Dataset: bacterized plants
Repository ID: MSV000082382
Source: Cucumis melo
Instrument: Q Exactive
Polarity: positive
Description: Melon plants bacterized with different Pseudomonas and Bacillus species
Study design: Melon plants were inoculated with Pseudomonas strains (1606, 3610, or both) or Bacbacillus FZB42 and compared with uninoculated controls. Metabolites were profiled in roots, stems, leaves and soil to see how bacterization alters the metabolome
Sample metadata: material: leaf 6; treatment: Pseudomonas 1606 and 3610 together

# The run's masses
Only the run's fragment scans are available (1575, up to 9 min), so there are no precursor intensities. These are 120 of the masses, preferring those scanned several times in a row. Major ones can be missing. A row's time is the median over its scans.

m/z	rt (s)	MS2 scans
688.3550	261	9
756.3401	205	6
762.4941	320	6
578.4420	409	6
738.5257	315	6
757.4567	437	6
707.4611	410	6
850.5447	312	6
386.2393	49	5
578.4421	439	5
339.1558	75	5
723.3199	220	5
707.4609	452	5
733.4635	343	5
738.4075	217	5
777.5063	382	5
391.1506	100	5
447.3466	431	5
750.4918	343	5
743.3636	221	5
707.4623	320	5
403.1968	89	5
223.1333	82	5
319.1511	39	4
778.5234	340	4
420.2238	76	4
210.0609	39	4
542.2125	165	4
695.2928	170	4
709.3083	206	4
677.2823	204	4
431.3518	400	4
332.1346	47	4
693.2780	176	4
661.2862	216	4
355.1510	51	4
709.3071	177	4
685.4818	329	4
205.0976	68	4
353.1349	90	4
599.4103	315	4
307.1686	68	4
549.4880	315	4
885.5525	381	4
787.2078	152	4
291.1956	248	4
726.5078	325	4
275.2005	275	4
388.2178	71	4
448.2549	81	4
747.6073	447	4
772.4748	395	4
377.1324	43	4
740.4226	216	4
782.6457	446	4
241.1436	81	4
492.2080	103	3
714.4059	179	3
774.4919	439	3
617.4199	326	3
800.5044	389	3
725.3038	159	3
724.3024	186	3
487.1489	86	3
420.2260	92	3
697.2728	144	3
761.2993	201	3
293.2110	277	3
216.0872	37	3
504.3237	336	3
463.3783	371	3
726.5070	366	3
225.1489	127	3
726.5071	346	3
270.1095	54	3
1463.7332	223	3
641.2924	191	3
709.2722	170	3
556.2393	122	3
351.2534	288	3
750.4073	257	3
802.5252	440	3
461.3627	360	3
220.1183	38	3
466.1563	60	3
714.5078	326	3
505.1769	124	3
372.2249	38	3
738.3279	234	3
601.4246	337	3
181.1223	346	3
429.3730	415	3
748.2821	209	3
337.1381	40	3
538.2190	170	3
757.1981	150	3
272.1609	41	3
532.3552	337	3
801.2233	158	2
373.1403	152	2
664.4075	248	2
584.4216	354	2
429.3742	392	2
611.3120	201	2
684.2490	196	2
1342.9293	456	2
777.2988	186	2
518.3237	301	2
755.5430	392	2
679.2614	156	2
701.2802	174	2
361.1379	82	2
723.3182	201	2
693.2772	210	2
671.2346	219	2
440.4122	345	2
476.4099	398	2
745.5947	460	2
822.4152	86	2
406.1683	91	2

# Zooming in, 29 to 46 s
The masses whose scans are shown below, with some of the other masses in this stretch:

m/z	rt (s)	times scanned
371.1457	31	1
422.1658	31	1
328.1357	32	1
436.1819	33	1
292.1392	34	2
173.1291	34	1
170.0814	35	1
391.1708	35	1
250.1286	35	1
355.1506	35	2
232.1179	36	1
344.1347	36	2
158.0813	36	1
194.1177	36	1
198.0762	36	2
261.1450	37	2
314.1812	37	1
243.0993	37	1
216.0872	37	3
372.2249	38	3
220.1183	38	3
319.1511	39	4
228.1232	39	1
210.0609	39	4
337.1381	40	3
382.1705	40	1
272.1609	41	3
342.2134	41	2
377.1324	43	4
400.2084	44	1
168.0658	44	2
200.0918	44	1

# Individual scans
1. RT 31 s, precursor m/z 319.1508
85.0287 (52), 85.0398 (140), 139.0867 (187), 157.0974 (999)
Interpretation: Tentative composition C13H23N2O7+. Confidence 0.64.
Peak formulas, by exact mass: 157.0974 C7H13N2O2+ loss of C6H10O5 | 139.0867 C7H11N2O+ loss of C6H12O6 | 85.0398 C3H5N2O+ | 85.0287 C4H5O2+

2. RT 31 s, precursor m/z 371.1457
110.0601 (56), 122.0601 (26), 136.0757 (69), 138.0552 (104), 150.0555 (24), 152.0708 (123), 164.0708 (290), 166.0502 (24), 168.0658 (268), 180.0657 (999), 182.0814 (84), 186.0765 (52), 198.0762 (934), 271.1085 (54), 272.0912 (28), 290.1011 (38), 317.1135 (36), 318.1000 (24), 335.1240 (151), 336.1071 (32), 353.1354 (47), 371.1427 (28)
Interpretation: Ion C16H23N2O8+, likely [M+H]+ of C16H22N2O8; structure open. Confidence 0.87.
Peak formulas, by exact mass: 371.1427 C16H23N2O8+ precursor | 353.1354 C16H21N2O7+ loss of H2O | 335.1240 C16H19N2O6+ loss of 2 H2O | 271.1085 C15H15N2O3+ | 198.0762 C9H12NO4+ loss of C7H11NO4 | 186.0765 C8H12NO4+ loss of C8H11NO4 | 182.0814 C9H12NO3+ loss of C7H11NO5 | 180.0657 C9H10NO3+ loss of C7H13NO5 | 168.0658 C8H10NO3+ | 164.0708 C9H10NO2+ | 152.0708 C8H10NO2+ | 138.0552 C7H8NO2+ | 136.0757 C8H10NO+ | 110.0601 C6H8NO+

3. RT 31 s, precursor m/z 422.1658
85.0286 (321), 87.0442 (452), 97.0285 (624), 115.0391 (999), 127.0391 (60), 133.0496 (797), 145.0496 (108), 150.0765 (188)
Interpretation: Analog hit: Phenyl 6-O-[(2R,3R,4R)-3,4-dihydroxy-4-(hydroxymethyl)tetrahydro-2-furanyl]-beta-D-glucopyranoside | OCC1(O)COC(OCC2OC(Oc3ccccc3)C(O)C(O)C2O)C1O | [M+NH4]+ | delta +15.9949 | +O. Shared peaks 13, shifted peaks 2. Formula C17H24O11, [M+NH4]+. Reads as an extra oxygen (hydroxylated or oxidized form). The scaffold is a hypothesis.
Peak formulas, by exact mass: 150.0765 C5H12NO4+ | 145.0496 C6H9O4+ | 133.0496 C5H9O4+ | 127.0391 C6H7O3+ | 115.0391 C5H7O3+ | 97.0285 C5H5O2+ | 87.0442 C4H7O2+ | 85.0286 C4H5O2+

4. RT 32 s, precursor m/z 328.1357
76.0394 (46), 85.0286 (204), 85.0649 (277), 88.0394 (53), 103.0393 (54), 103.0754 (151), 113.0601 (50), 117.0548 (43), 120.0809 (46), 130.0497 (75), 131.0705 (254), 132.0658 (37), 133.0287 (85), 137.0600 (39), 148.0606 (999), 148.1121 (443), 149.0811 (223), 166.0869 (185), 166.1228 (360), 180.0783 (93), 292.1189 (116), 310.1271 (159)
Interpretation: By mass alone: 166.1228 C10H16NO+, 166.0869 C9H12NO2+, 149.0811 C6H13O4+, 148.1121 C10H14N+, 148.0606 C5H10NO4+, 131.0705 C6H11O3+, 130.0497 C5H8NO3+, 103.0754 C5H11O2+, 103.0393 C4H7O3+, 88.0394 C3H6NO2+, 85.0649 C5H9O+, 85.0286 C4H5O2+. Candidate ion formulas, none certain: C13H23NNaO7+ 0.28. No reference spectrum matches.

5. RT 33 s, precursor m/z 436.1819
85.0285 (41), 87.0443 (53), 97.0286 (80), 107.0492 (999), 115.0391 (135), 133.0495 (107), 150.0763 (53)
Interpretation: Ion C18H30NO11+, likely [M+NH4]+ of C18H26O11; structure open. Confidence 1.00.
Structure candidates for C18H26O11 [M+NH4]+, most likely first: OCc1ccccc1OC1OC(COC2OCC(O)(CO)C2O)C(O)C(O)C1O 0.05 | OCc1ccc(OC2OC(COC3OCC(O)(CO)C3O)C(O)C(O)C2O)cc1 0.05 | OCC1(O)COC(OCC2OC(OCc3ccc(O)cc3)C(O)C(O)C2O)C1O 0.05 | OCC1OC(OCc2ccc(O)cc2)C(O)C(O)C1(O)C1OCC(O)(CO)C1O 0.04 | something else 0.81
Peak formulas, by exact mass: 150.0763 C5H12NO4+ | 133.0495 C5H9O4+ | 115.0391 C5H7O3+ | 107.0492 C7H7O+ | 97.0286 C5H5O2+ | 87.0443 C4H7O2+ | 85.0285 C4H5O2+

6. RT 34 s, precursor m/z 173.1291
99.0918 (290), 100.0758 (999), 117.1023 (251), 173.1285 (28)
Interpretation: Tentatively N-[2-(propanoylamino)ethyl]propanamide, CCC(=O)NCCNC(=O)CC (C8H16N2O2, [M+H]+). Confidence 0.53. Likely class: Carboxylic acids and derivatives.
Structure candidates for C8H16N2O2 [M+H]+, most likely first: N-[2-(propanoylamino)ethyl]propanamide, CCC(=O)NCCNC(=O)CC 0.53 | something else 0.47
Peak formulas, by exact mass: 173.1285 C8H17N2O2+ precursor | 117.1023 C5H13N2O+ loss of C3H4O | 100.0758 C5H10NO+ loss of C3H7NO | 99.0918 C5H11N2+ loss of C3H6O2

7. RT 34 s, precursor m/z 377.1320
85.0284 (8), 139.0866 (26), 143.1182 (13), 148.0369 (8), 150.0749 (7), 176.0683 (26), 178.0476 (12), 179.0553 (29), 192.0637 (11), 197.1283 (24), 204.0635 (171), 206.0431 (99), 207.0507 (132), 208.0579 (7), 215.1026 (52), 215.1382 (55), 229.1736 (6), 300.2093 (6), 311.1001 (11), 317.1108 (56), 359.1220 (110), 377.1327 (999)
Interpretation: Losses from the precursor: H2O to 359.1220, C2H4O2 to 317.1108. Candidate ion formulas, none certain: C16H22N2NaO7+ 0.73. Top candidate: [M+Na]+ of C16H22N2O7. Assuming C16H22N2NaO7+: peaks explained: 359.1220 C16H20N2NaO6+, 317.1108 C14H18N2NaO5+, 215.1382 C10H19N2O3+, 215.1026 C9H15N2O4+, 208.0579 C8H11NNaO4+, 207.0507 C7H11O7+, 206.0431 C8H9NNaO4+, 204.0635 C9H11NNaO3+, 197.1283 C10H17N2O2+, 192.0637 C8H11NNaO3+, 179.0553 C6H11O6+, 178.0476 C7H9NNaO3+, 176.0683 C8H11NNaO2+, 148.0369 C6H7NNaO2+, 143.1182 C7H15N2O+, 139.0866 C7H11N2O+, 85.0284 C4H5O2+. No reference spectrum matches.

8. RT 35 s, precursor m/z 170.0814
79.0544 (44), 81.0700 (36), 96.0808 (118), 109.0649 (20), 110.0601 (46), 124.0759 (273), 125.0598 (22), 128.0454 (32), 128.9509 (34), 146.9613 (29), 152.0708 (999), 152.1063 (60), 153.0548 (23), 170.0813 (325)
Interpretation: Ion C8H12NO3+, likely [M+H]+ of C8H11NO3; structure open. Confidence 0.83.
Peak formulas, by exact mass: 170.0813 C8H12NO3+ precursor | 152.0708 C8H10NO2+ loss of H2O | 124.0759 C7H10NO+ loss of CH2O2 | 110.0601 C6H8NO+ loss of C2H4O2 | 96.0808 C6H10N+ loss of C2H2O3 | 79.0544 C6H7+ loss of C2H5NO3

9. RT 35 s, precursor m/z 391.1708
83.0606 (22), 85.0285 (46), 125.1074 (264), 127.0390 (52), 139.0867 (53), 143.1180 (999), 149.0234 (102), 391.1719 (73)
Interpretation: Candidate ion formulas, none certain: C16H27N2O9+ 0.72. Assuming C16H27N2O9+: assigned product ions: 149.0234 C8H5O3+, 143.1180 C7H15N2O+, 139.0867 C7H11N2O+, 127.0390 C6H7O3+, 125.1074 C7H13N2+, 85.0285 C4H5O2+. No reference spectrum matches.

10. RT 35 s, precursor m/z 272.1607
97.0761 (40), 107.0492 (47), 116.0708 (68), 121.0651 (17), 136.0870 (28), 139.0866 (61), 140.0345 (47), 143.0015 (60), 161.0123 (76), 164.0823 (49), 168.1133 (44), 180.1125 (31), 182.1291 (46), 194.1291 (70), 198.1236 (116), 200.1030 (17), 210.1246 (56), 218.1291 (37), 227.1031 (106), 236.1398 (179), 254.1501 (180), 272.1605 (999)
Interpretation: Ion C12H22N3O4+, likely [M+H]+ of C12H21N3O4; structure open. Confidence 0.93.
Peak formulas, by exact mass: 272.1605 C12H22N3O4+ precursor | 254.1501 C12H20N3O3+ loss of H2O | 236.1398 C12H18N3O2+ loss of 2 H2O | 227.1031 C10H15N2O4+ loss of C2H7N | 218.1291 C12H16N3O+ loss of 3 H2O | 210.1246 C10H16N3O2+ loss of C2H6O2 | 200.1030 C8H14N3O3+ loss of C4H8O | 198.1236 C9H16N3O2+ loss of C3H6O2 | 194.1291 C10H16N3O+ loss of C2H6O3 | 182.1291 C9H16N3O+ loss of C3H6O3 | 180.1125 C9H14N3O+ loss of C3H8O3 | 168.1133 C8H14N3O+ loss of C4H8O3 | 140.0345 C6H6NO3+ loss of C6H16N2O | 139.0866 C7H11N2O+ loss of C5H11NO3 | 136.0870 C7H10N3+ loss of C5H12O4 | 121.0651 C8H9O+ loss of C4H13N3O3 | 116.0708 C5H10NO2+ loss of C7H12N2O2 | 107.0492 C7H7O+ loss of C5H15N3O3 | 97.0761 C5H9N2+ loss of C7H13NO4

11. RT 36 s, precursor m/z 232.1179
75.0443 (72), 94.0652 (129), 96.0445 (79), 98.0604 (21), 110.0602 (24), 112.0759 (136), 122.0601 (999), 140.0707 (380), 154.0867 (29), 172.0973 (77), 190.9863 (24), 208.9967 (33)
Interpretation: The ion is C10H18NO5+. Confidence 0.97.
Peak formulas, by exact mass: 172.0973 C8H14NO3+ loss of C2H4O2 | 140.0707 C7H10NO2+ loss of C3H8O3 | 122.0601 C7H8NO+ | 112.0759 C6H10NO+ loss of C4H8O4 | 96.0445 C5H6NO+ loss of C5H12O4 | 94.0652 C6H8N+ loss of C4H10O5 | 75.0443 C3H7O2+ loss of C7H11NO3

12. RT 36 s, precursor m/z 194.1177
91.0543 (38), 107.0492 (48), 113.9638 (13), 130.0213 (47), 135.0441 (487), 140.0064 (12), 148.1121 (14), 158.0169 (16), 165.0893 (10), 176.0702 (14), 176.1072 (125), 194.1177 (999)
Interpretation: Ion C11H16NO2+, likely [M+H]+ of C11H15NO2; structure open. Confidence 0.84.
Structure candidates for C11H15NO2 [M+H]+, most likely first: 2-phenyl-2-(propylamino)acetic acid, CCCNC(C(=O)O)c1ccccc1 0.13 | 2-phenyl-2-(trimethylazaniumyl)acetate, C[N+](C)(C)C(C(=O)[O-])c1ccccc1 0.07 | something else 0.80
Peak formulas, by exact mass: 194.1177 C11H16NO2+ precursor | 176.1072 C11H14NO+ loss of H2O | 135.0441 C8H7O2+ loss of C3H9N | 107.0492 C7H7O+ loss of C4H9NO | 91.0543 C7H7+ loss of C4H9NO2

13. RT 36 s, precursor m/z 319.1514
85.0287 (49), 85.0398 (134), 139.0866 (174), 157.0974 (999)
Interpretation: Tentative composition C13H23N2O7+. Confidence 0.64.
Peak formulas, by exact mass: 157.0974 C7H13N2O2+ loss of C6H10O5 | 139.0866 C7H11N2O+ loss of C6H12O6 | 85.0398 C3H5N2O+ | 85.0287 C4H5O2+

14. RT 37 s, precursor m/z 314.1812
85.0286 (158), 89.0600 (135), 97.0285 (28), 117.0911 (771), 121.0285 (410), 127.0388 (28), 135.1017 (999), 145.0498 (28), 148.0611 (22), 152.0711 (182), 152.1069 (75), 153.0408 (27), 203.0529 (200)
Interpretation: Tentative composition C12H28NO8+. Confidence 0.60.
Peak formulas, by exact mass: 152.1069 C9H14NO+ | 152.0711 C8H10NO2+ | 135.1017 C6H15O3+ loss of C6H13NO5 | 121.0285 C7H5O2+ | 117.0911 C6H13O2+ loss of C6H15NO6 | 89.0600 C4H9O2+ | 85.0286 C4H5O2+

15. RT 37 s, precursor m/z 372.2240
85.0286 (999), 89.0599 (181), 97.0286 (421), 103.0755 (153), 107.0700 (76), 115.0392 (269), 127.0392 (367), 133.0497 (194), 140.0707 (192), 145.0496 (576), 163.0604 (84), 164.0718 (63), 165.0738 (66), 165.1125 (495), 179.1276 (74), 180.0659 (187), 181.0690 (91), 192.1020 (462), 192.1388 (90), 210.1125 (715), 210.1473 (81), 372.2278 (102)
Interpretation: By mass alone: 165.1125 C7H17O4+, 163.0604 C6H11O5+, 145.0496 C6H9O4+, 140.0707 C7H10NO2+, 133.0497 C5H9O4+, 127.0392 C6H7O3+, 115.0392 C5H7O3+, 107.0700 C4H11O3+, 103.0755 C5H11O2+, 97.0286 C5H5O2+, 89.0599 C4H9O2+, 85.0286 C4H5O2+. Possible markers: 89.0599 (polyethylene glycol unit). No formula scored well. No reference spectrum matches.

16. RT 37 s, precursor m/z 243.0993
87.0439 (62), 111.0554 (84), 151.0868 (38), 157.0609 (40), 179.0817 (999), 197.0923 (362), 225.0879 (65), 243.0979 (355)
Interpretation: By mass alone: 111.0554 C5H7N2O+, 87.0439 C4H7O2+. No formula scored well. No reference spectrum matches.

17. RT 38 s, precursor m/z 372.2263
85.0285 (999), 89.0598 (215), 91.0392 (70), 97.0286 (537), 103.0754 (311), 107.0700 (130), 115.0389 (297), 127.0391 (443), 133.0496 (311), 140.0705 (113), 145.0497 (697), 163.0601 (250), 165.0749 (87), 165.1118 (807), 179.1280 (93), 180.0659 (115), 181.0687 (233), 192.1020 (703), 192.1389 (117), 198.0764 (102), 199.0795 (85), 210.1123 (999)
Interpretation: By mass alone: 163.0601 C6H11O5+, 145.0497 C6H9O4+, 140.0705 C7H10NO2+, 133.0496 C5H9O4+, 127.0391 C6H7O3+, 115.0389 C5H7O3+, 107.0700 C4H11O3+, 103.0754 C5H11O2+, 97.0286 C5H5O2+, 91.0392 C3H7O3+, 89.0598 C4H9O2+, 85.0285 C4H5O2+. Possible markers: 163.0601 (hexose oxonium), 89.0598 (polyethylene glycol unit). No formula scored well. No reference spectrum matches.

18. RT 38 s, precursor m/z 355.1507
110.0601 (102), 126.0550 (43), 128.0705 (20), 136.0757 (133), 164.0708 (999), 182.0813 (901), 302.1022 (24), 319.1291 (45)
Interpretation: Tentative composition C16H23N2O7+. Another ion of the same compound would help confirm this. Confidence 0.86.
Peak formulas, by exact mass: 319.1291 C16H19N2O5+ loss of 2 H2O | 182.0813 C9H12NO3+ loss of C7H11NO4 | 164.0708 C9H10NO2+ loss of C7H13NO5 | 136.0757 C8H10NO+ | 126.0550 C6H8NO2+ | 110.0601 C6H8NO+

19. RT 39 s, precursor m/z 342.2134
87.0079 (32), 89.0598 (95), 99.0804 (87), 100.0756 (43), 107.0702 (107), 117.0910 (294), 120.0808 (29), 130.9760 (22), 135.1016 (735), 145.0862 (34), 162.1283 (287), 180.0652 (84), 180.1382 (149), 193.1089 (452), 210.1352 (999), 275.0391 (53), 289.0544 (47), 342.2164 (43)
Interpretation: By mass alone: 135.1016 C6H15O3+, 117.0910 C6H13O2+, 107.0702 C4H11O3+, 99.0804 C6H11O+, 89.0598 C4H9O2+. No formula scored well. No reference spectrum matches.

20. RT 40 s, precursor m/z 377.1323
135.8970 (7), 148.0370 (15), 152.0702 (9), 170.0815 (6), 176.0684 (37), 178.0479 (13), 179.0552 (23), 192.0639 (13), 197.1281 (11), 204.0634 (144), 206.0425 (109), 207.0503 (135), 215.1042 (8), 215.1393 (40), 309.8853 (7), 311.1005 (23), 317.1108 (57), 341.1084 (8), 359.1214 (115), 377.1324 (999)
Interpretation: Losses from the precursor: H2O to 359.1214, C2H4O2 to 317.1108. Candidate ion formulas, none certain: C16H22N2NaO7+ 0.58; C13H26KN2O8+ 0.40. Top candidate: [M+Na]+ of C16H22N2O7. Assuming C16H22N2NaO7+: assigned product ions: 359.1214 C16H20N2NaO6+, 317.1108 C14H18N2NaO5+, 215.1393 C10H19N2O3+, 215.1042 C12H16NaO2+, 207.0503 C7H11O7+, 206.0425 C8H9NNaO4+, 204.0634 C9H11NNaO3+, 197.1281 C10H17N2O2+, 192.0639 C8H11NNaO3+, 179.0552 C6H11O6+, 178.0479 C7H9NNaO3+, 176.0684 C8H11NNaO2+, 170.0815 C8H12NO3+, 152.0702 C8H10NO2+, 148.0370 C6H7NNaO2+. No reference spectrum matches.

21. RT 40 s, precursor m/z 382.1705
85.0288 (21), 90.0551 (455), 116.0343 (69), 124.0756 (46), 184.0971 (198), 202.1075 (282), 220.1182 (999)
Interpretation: Tentatively CC(C)(COC1OC(CO)C(O)C(O)C1O)C(O)C(=O)NCCC(=O)O or a related isomer (C15H27NO10, [M+H]+). Confidence 0.68. Likely class: Fatty Acyls.
Structure candidates for C15H27NO10 [M+H]+, most likely first: CC(C)(COC1OC(CO)C(O)C(O)C1O)C(O)C(=O)NCCC(=O)O 0.23 | something else 0.77
Peak formulas, by exact mass: 220.1182 C9H18NO5+ loss of C6H10O5 | 202.1075 C9H16NO4+ loss of C6H12O6 | 184.0971 C9H14NO3+ loss of C6H14O7 | 124.0756 C7H10NO+ | 116.0343 C4H6NO3+ | 90.0551 C3H8NO2+

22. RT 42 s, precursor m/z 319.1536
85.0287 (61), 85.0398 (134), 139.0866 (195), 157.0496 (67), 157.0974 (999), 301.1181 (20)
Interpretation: By mass alone: 157.0974 C7H13N2O2+, 157.0496 C7H9O4+, 139.0866 C7H11N2O+, 85.0398 C3H5N2O+, 85.0287 C4H5O2+. No formula scored well. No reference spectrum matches.

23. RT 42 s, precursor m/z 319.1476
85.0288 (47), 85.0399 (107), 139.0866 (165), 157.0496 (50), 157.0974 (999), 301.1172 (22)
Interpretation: Candidate ion formulas, none certain: C17H23N2O2S+ 0.70; C11H24N2NaO7+ 0.08. Top candidate: [M+H]+ of C17H22N2O2S. Assuming C17H23N2O2S+: fragments: 157.0974 C7H13N2O2+, 139.0866 C7H11N2O+, 85.0399 C3H5N2O+, 85.0288 C4H5O2+. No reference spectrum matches.

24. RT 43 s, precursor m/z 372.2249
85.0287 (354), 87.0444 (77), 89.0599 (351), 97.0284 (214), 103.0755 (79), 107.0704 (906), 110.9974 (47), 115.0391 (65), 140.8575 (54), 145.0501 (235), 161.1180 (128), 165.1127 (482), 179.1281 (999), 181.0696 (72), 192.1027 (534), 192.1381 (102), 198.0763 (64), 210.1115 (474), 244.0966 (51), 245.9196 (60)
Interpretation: By mass alone: 115.0391 C5H7O3+, 107.0704 C4H11O3+, 103.0755 C5H11O2+, 97.0284 C5H5O2+, 89.0599 C4H9O2+, 87.0444 C4H7O2+, 85.0287 C4H5O2+. Possible markers: 89.0599 (polyethylene glycol unit). No formula scored well. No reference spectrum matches.

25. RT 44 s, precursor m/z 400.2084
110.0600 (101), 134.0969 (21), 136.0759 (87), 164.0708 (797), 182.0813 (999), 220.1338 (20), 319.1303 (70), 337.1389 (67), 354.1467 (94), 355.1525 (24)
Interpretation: By mass alone: 136.0759 C8H10NO+, 110.0600 C6H8NO+. Candidate ion formulas, none certain: C18H30N3O7+ 0.46. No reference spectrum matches.

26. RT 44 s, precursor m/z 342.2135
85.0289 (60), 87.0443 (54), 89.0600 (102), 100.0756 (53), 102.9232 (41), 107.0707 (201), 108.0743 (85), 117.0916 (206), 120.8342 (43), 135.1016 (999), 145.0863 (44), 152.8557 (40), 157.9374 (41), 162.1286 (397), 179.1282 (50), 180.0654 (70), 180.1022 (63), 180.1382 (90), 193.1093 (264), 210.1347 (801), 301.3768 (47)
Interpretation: By mass alone: 135.1016 C6H15O3+, 117.0916 C6H13O2+, 107.0707 C4H11O3+, 100.0756 C5H10NO+, 89.0600 C4H9O2+, 87.0443 C4H7O2+, 85.0289 C4H5O2+. No formula scored well. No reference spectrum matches.

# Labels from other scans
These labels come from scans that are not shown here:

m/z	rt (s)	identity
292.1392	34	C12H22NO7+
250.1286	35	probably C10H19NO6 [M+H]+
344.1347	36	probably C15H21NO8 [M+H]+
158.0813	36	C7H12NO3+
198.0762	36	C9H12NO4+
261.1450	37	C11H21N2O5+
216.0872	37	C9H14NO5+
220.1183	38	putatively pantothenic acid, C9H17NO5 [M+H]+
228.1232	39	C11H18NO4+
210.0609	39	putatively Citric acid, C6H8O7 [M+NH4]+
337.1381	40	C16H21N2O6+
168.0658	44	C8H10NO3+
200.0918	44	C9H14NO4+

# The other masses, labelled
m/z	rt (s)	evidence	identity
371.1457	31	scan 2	probably C16H22N2O8 [M+H]+
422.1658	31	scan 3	probably C17H24O11 [M+NH4]+
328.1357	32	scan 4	not assigned
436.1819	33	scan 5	probably C18H26O11 [M+NH4]+
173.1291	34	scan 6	tentatively N-[2-(propanoylamino)ethyl]propanamide, C8H16N2O2 [M+H]+, usually a lab contaminant
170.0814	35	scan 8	probably C8H11NO3 [M+H]+
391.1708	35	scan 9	not assigned
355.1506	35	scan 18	tentatively C16H23N2O7+
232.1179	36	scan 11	C10H18NO5+
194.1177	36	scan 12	probably C11H15NO2 [M+H]+
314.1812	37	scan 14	tentatively C12H28NO8+
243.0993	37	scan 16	not assigned
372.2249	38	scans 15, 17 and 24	not assigned
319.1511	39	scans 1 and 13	tentatively C13H23N2O7+
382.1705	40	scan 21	tentatively CC(C)(COC1OC(CO)C(O)C(O)C1O)C(O)C(=O)NCCC(=O)O or an isomer, C15H27NO10 [M+H]+
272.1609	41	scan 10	probably C12H21N3O4 [M+H]+
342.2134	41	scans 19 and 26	not assigned
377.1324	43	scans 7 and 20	not assigned
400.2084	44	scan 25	not assigned